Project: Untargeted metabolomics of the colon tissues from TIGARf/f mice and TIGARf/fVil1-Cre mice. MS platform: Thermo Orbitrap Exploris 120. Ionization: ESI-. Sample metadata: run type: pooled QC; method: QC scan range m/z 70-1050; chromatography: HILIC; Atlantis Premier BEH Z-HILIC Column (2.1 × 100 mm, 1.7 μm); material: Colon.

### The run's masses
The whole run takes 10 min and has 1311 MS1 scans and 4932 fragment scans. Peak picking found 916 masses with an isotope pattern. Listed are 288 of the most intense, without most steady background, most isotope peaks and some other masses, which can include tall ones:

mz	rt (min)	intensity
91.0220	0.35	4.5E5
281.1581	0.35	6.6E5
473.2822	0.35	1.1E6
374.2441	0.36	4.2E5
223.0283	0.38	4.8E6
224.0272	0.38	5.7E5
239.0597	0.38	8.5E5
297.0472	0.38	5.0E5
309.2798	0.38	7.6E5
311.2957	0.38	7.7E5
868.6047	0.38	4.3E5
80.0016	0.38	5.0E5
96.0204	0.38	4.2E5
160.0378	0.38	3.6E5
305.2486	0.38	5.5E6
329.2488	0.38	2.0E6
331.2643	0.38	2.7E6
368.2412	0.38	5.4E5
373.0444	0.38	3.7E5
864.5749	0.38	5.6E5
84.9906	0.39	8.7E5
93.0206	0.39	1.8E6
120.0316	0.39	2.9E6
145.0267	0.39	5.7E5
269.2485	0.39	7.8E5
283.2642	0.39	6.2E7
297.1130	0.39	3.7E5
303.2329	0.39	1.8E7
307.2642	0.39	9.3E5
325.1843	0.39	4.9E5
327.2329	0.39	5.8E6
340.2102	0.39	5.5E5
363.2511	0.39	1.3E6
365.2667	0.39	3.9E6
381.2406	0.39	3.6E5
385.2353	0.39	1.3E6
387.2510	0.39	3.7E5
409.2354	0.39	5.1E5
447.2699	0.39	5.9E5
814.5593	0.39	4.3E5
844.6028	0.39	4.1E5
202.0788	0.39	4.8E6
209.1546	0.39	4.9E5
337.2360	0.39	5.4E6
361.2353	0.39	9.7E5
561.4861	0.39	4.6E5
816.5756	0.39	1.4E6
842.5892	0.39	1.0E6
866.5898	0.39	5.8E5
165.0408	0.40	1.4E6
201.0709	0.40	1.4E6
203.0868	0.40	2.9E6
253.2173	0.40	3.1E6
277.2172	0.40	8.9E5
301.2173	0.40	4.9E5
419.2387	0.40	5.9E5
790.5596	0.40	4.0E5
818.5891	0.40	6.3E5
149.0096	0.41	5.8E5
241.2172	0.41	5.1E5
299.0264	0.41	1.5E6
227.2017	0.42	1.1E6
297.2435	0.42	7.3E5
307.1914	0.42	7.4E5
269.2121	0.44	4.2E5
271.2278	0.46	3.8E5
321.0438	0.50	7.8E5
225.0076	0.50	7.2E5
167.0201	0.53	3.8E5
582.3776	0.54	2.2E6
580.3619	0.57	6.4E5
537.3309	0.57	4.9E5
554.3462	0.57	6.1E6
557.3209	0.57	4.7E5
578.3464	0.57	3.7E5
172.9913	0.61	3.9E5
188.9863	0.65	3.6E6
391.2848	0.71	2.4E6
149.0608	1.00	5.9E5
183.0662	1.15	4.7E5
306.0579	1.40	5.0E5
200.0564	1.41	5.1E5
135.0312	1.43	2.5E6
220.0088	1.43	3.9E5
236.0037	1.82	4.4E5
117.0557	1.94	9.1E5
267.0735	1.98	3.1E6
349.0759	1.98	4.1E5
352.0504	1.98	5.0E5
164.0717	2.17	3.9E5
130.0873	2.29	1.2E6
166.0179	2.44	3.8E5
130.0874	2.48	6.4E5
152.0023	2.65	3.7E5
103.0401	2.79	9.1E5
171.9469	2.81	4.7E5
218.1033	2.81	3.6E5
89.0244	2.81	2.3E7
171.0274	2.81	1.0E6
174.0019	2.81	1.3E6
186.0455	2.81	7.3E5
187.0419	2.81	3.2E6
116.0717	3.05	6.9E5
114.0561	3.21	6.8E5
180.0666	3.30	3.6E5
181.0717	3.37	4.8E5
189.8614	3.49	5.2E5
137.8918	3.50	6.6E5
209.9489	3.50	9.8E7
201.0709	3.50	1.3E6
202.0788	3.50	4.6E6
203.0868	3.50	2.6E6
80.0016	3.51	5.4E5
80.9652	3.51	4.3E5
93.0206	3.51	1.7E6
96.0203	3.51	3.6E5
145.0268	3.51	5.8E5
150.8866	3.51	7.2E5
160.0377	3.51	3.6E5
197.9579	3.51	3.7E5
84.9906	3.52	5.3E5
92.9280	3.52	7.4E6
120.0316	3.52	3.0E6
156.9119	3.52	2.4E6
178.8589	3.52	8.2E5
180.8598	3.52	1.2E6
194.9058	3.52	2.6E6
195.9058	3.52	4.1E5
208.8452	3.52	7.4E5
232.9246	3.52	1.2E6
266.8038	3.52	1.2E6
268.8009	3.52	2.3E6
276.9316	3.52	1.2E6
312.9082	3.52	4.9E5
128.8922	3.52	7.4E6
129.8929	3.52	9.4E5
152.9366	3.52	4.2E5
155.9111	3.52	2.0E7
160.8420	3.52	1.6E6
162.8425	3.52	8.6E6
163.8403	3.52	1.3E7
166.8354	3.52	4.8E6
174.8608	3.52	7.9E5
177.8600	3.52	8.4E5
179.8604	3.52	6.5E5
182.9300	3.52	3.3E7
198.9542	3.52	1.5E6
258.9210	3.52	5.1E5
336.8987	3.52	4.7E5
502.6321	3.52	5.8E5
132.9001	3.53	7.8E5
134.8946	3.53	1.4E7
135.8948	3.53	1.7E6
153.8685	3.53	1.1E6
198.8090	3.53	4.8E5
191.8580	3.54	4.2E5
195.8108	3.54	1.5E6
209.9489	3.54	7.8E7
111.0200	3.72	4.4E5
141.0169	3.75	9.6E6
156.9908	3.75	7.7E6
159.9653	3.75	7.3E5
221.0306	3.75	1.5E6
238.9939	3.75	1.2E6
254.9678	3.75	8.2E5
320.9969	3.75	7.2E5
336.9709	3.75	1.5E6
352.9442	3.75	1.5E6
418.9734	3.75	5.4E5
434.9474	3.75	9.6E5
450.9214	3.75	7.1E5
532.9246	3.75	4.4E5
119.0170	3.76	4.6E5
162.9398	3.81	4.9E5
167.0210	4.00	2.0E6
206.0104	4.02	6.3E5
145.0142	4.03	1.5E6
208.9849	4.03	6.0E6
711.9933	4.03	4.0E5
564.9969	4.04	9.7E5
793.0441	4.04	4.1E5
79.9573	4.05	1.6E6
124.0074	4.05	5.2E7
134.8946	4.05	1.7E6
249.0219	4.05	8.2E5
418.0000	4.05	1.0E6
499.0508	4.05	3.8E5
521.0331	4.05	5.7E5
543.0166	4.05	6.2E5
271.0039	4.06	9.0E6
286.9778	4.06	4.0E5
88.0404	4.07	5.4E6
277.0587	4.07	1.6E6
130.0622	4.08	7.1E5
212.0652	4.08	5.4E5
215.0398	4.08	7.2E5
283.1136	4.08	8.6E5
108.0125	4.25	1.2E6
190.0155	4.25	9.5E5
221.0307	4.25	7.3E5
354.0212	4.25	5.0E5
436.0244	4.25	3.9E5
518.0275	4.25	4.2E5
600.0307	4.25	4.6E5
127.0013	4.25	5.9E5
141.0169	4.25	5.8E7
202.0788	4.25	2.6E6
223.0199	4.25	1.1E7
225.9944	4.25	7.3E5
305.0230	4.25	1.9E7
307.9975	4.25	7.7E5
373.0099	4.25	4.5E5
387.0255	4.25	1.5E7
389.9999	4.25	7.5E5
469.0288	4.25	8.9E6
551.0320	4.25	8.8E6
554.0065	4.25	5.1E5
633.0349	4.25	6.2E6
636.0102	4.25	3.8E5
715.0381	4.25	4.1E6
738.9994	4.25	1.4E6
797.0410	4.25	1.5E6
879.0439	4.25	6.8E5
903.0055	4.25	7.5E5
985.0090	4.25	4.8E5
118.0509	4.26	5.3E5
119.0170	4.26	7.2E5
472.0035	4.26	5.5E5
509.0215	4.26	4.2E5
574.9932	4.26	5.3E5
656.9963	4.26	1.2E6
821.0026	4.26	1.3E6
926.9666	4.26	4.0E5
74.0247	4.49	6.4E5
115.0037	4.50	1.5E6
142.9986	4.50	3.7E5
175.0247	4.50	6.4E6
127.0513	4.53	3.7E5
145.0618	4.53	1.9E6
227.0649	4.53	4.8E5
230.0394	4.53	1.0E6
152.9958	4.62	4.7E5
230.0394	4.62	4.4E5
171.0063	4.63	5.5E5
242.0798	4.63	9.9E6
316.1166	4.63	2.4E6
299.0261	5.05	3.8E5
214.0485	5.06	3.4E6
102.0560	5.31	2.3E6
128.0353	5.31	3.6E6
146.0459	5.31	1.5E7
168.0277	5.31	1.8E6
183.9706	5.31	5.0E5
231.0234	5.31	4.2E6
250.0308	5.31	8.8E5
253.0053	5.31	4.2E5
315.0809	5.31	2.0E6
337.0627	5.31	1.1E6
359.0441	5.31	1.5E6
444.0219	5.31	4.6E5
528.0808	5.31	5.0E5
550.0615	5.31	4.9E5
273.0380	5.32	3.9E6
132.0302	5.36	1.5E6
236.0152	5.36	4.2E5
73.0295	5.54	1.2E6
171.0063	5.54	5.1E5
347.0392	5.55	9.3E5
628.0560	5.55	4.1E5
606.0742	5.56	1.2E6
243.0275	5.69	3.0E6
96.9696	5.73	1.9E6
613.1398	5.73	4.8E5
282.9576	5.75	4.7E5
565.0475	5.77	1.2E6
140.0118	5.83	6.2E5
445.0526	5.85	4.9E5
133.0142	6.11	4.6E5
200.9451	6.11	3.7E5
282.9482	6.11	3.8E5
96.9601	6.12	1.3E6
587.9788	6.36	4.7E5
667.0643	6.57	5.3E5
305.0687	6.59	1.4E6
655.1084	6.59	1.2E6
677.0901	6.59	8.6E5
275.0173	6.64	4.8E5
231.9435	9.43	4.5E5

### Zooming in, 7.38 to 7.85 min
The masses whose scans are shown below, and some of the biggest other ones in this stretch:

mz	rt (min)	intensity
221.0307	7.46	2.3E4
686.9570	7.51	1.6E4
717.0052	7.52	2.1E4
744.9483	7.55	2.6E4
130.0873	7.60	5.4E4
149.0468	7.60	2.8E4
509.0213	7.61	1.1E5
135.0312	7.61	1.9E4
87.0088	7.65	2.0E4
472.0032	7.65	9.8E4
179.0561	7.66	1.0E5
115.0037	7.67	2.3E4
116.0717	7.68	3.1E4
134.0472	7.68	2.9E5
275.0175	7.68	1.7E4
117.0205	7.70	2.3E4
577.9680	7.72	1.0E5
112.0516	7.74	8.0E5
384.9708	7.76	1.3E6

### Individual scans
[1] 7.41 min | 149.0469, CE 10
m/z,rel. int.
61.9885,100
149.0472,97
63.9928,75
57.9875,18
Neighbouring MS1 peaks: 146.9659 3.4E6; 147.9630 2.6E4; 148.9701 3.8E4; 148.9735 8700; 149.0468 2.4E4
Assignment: Tentative composition C6H5N4O-. The spectrum may be mixed.

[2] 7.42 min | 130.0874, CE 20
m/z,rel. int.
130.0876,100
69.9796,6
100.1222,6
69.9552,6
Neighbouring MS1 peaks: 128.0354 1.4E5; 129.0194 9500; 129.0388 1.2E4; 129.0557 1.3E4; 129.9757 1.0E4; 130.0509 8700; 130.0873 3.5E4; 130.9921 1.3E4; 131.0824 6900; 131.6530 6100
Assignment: Ion formula C6H12NO2-; adduct and structure open.

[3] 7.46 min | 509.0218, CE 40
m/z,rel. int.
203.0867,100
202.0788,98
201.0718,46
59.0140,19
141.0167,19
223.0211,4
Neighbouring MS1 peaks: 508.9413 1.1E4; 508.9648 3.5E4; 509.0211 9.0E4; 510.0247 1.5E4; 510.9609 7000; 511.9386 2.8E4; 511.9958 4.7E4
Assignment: Probably not a sample metabolite as such: copper adduct ion, CuC15H18N4O12-. Confidence 0.65.

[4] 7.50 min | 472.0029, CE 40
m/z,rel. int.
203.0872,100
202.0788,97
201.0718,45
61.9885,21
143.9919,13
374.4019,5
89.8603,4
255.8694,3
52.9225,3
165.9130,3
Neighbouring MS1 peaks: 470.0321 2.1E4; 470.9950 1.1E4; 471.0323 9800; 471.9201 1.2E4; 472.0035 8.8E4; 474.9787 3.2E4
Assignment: Probably not a sample metabolite as such: copper adduct ion, CuC14H16N3O10Na-. Confidence 0.63.

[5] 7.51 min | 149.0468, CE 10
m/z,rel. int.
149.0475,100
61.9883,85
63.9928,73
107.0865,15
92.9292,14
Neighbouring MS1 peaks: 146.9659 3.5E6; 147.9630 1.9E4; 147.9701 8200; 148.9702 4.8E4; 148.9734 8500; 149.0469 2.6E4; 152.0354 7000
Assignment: Tentative composition C6H5N4O-. Some main peaks are unassigned, so the spectrum may be mixed. The spectrum may be mixed.

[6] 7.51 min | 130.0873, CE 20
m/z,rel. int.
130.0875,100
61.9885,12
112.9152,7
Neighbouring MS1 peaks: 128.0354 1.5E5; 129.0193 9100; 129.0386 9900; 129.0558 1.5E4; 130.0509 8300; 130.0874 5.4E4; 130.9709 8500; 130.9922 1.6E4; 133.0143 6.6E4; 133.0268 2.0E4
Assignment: Ion formula C6H12NO2-; adduct and structure open. This scan alone may not settle the call.

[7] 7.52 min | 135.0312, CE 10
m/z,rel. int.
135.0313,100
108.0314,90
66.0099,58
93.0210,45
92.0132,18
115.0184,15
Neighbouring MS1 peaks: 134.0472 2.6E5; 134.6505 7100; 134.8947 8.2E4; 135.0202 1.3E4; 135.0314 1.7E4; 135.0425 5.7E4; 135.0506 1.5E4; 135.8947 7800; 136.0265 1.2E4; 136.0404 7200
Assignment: Losses from the precursor: C2H2O to 93.0210. Ion formula C5H3N4O-; adduct and structure open. Confidence 1.00. The spectrum may be mixed.

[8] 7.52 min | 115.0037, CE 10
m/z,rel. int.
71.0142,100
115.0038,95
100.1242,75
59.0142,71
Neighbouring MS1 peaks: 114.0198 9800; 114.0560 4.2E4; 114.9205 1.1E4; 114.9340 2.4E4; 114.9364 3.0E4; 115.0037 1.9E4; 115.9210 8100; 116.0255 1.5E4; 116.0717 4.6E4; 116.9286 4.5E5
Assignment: Assigned product ions: 71.0142 C3H3O2-, 59.0142 C2H3O2-. Likely formula C4H4O4 ([M-H]-, ion C4H3O4-). Confidence 0.93.
Candidates for C4H4O4 [M-H]-, with the chance of each:
Fumaric acid, O=C(O)C=CC(=O)O, p=34%
3-hydroxy-4-oxooxetane-2-carbaldehyde, O=CC1OC(=O)C1O, p=5%
none of these, p=61%

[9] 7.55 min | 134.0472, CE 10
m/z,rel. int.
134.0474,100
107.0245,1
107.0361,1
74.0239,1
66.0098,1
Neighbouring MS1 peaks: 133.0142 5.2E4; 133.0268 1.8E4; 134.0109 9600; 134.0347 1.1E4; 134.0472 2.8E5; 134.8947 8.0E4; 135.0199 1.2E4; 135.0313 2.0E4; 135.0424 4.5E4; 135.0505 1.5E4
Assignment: Ion formula C5H4N5-; adduct and structure open. Confidence 1.00.

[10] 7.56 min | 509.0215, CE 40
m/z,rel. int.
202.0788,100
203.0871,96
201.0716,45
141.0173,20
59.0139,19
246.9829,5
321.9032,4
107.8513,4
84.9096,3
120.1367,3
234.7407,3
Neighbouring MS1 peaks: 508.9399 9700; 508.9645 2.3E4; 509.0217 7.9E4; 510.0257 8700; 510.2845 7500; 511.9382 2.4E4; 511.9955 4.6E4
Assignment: Probably not a sample metabolite as such: copper adduct ion, CuC15H18N4O12-. Confidence 0.65.

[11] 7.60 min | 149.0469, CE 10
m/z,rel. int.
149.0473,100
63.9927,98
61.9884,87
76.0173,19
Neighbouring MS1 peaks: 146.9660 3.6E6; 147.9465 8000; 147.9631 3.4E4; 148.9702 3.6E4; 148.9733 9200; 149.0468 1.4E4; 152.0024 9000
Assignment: Tentative composition C6H5N4O-. The spectrum may be mixed.

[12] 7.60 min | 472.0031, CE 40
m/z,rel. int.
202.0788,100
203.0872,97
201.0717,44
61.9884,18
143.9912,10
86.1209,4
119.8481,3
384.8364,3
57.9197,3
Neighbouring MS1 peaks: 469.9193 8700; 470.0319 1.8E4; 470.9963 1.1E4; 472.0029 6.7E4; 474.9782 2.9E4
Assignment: Probably not a sample metabolite as such: copper adduct ion, CuC14H16N3O10Na-. Confidence 0.63.

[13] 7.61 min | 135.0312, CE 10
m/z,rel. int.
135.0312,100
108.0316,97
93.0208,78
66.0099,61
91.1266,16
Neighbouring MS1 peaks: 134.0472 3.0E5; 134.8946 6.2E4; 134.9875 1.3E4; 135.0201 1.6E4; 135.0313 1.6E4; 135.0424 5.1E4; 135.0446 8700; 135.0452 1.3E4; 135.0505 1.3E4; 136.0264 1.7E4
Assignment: Losses from the precursor: C2H2O to 93.0208. Ion formula C5H3N4O-; adduct and structure open. Confidence 1.00. The spectrum may be mixed.

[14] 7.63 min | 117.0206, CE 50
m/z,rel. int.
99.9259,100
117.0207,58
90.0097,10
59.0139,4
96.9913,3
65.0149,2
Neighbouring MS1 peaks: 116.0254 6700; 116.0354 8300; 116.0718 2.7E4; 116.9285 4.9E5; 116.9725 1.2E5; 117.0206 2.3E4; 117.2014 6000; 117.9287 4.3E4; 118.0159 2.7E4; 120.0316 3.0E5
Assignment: Likely inorganic or metal-containing ion. This scan alone may not settle the call. Confidence 0.78. The spectrum may be mixed.

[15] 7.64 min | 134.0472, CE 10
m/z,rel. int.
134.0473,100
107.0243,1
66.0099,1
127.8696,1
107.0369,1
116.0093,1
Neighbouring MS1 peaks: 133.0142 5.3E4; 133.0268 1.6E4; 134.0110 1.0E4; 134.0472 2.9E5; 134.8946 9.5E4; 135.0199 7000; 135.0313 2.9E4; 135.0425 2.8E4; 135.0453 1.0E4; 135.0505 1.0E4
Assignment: Ion formula C5H4N5-; adduct and structure open. Confidence 1.00.

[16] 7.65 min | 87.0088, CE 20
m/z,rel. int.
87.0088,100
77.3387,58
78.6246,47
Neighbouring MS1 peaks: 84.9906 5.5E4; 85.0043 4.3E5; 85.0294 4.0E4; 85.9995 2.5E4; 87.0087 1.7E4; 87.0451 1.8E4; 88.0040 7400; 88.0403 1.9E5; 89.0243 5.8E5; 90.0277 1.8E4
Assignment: Ion formula C3H3O3-; adduct and structure open. May be an in-source fragment. The spectrum may be mixed.

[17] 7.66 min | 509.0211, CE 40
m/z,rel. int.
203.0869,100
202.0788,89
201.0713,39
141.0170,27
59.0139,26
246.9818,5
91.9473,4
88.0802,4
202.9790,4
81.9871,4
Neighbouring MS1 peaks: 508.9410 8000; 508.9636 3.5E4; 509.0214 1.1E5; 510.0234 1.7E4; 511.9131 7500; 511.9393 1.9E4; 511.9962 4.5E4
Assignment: Probably not a sample metabolite as such: copper adduct ion, CuC15H18N4O12-. Confidence 0.65.

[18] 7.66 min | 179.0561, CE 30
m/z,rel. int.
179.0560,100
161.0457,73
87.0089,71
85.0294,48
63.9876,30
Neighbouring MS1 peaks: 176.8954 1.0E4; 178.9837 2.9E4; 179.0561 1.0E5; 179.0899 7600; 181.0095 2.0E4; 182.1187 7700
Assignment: Losses from the precursor: H2O to 161.0457. Peaks explained: 161.0457 C6H9O5-, 87.0089 C3H3O3-, 85.0294 C4H5O2-. Likely formula C6H12O6 ([M-H]-, ion C6H11O6-). Confidence 0.88.
Candidates for C6H12O6 [M-H]-, with the chance of each:
myo-Inositol, OC1C(O)C(O)C(O)C(O)C1O, p=43%
none of these, p=57%

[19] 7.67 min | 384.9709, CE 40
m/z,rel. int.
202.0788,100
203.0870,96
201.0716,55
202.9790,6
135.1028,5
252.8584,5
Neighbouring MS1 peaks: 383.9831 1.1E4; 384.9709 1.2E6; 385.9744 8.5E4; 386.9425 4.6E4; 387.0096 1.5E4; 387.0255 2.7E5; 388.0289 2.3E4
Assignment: Low-mass fragments fit 135.1028 C6H15O3-. Tentative formulas, best first: C16H11Cl2O5S-, score 0.17.

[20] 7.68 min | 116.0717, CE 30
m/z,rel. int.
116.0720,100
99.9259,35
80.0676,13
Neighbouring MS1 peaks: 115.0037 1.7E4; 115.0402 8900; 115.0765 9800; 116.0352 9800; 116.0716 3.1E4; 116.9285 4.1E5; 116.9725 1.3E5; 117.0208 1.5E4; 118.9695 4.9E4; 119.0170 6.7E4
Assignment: Tentative composition C5H10NO2-.

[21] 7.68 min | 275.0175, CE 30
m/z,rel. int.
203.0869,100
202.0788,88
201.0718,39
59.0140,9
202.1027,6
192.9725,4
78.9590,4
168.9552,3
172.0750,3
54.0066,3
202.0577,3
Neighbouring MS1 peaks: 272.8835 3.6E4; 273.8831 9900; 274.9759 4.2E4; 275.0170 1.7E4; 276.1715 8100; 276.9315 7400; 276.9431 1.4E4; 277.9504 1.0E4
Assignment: Ion formula C6H12O10P-; adduct and structure open. Some main peaks are unassigned, so the spectrum may be mixed. The spectrum may be mixed.

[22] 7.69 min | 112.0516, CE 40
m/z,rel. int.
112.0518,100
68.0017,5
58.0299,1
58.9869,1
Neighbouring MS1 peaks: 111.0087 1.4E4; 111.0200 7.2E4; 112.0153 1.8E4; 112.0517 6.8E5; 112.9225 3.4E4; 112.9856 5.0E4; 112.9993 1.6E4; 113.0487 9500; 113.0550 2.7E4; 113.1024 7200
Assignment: Likely formula C4H7N3O ([M-H]-, ion C4H6N3O-). Confidence 0.96.

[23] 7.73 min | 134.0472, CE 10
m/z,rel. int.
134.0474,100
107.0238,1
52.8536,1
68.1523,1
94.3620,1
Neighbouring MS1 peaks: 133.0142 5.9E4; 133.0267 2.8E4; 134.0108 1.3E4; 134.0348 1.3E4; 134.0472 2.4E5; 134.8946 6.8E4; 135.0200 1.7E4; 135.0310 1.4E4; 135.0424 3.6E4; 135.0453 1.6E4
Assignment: Ion formula C5H4N5-; adduct and structure open. This scan alone may not settle the call.

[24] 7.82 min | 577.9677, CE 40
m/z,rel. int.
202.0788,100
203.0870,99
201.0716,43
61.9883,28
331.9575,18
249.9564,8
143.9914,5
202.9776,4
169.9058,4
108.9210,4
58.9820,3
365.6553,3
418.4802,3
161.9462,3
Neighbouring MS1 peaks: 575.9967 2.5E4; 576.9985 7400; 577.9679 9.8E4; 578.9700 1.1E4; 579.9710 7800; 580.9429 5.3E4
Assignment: Tentative formulas, best first: C17H14N3O14P2S-, score 0.23.

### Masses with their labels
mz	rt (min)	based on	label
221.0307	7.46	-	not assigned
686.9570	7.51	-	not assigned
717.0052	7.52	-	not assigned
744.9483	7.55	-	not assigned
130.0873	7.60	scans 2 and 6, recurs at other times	probably C6H12NO2- (perhaps background, or a peak's tail)
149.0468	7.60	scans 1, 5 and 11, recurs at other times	tentatively C6H5N4O- (the spectrum may be mixed) (perhaps background, or a peak's tail)
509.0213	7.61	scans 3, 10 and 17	probably a copper adduct ion
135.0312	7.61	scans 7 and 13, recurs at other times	C5H3N4O- (the spectrum may be mixed) (perhaps background, or a peak's tail)
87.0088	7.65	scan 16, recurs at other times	probably C3H3O3- (the spectrum may be mixed) (perhaps background, or a peak's tail)
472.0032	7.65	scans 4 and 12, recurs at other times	probably a copper adduct ion (perhaps background, or a peak's tail)
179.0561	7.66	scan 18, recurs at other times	probably C6H12O6 [M-H]- (perhaps background, or a peak's tail)
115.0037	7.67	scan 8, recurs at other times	probably C4H4O4 [M-H]- (perhaps background, or a peak's tail)
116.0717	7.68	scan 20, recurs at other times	tentatively C5H10NO2- (perhaps background, or a peak's tail)
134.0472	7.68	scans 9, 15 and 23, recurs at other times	C5H4N5- (perhaps background, or a peak's tail)
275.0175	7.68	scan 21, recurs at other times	probably C6H12O10P- (the spectrum may be mixed) (perhaps background, or a peak's tail)
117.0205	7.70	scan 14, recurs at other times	probably an inorganic or metal-containing ion (perhaps background, or a peak's tail)
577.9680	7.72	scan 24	not assigned
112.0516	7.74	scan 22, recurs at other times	probably C4H7N3O [M-H]- (perhaps background, or a peak's tail)
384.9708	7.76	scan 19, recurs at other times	not assigned (perhaps background, or a peak's tail)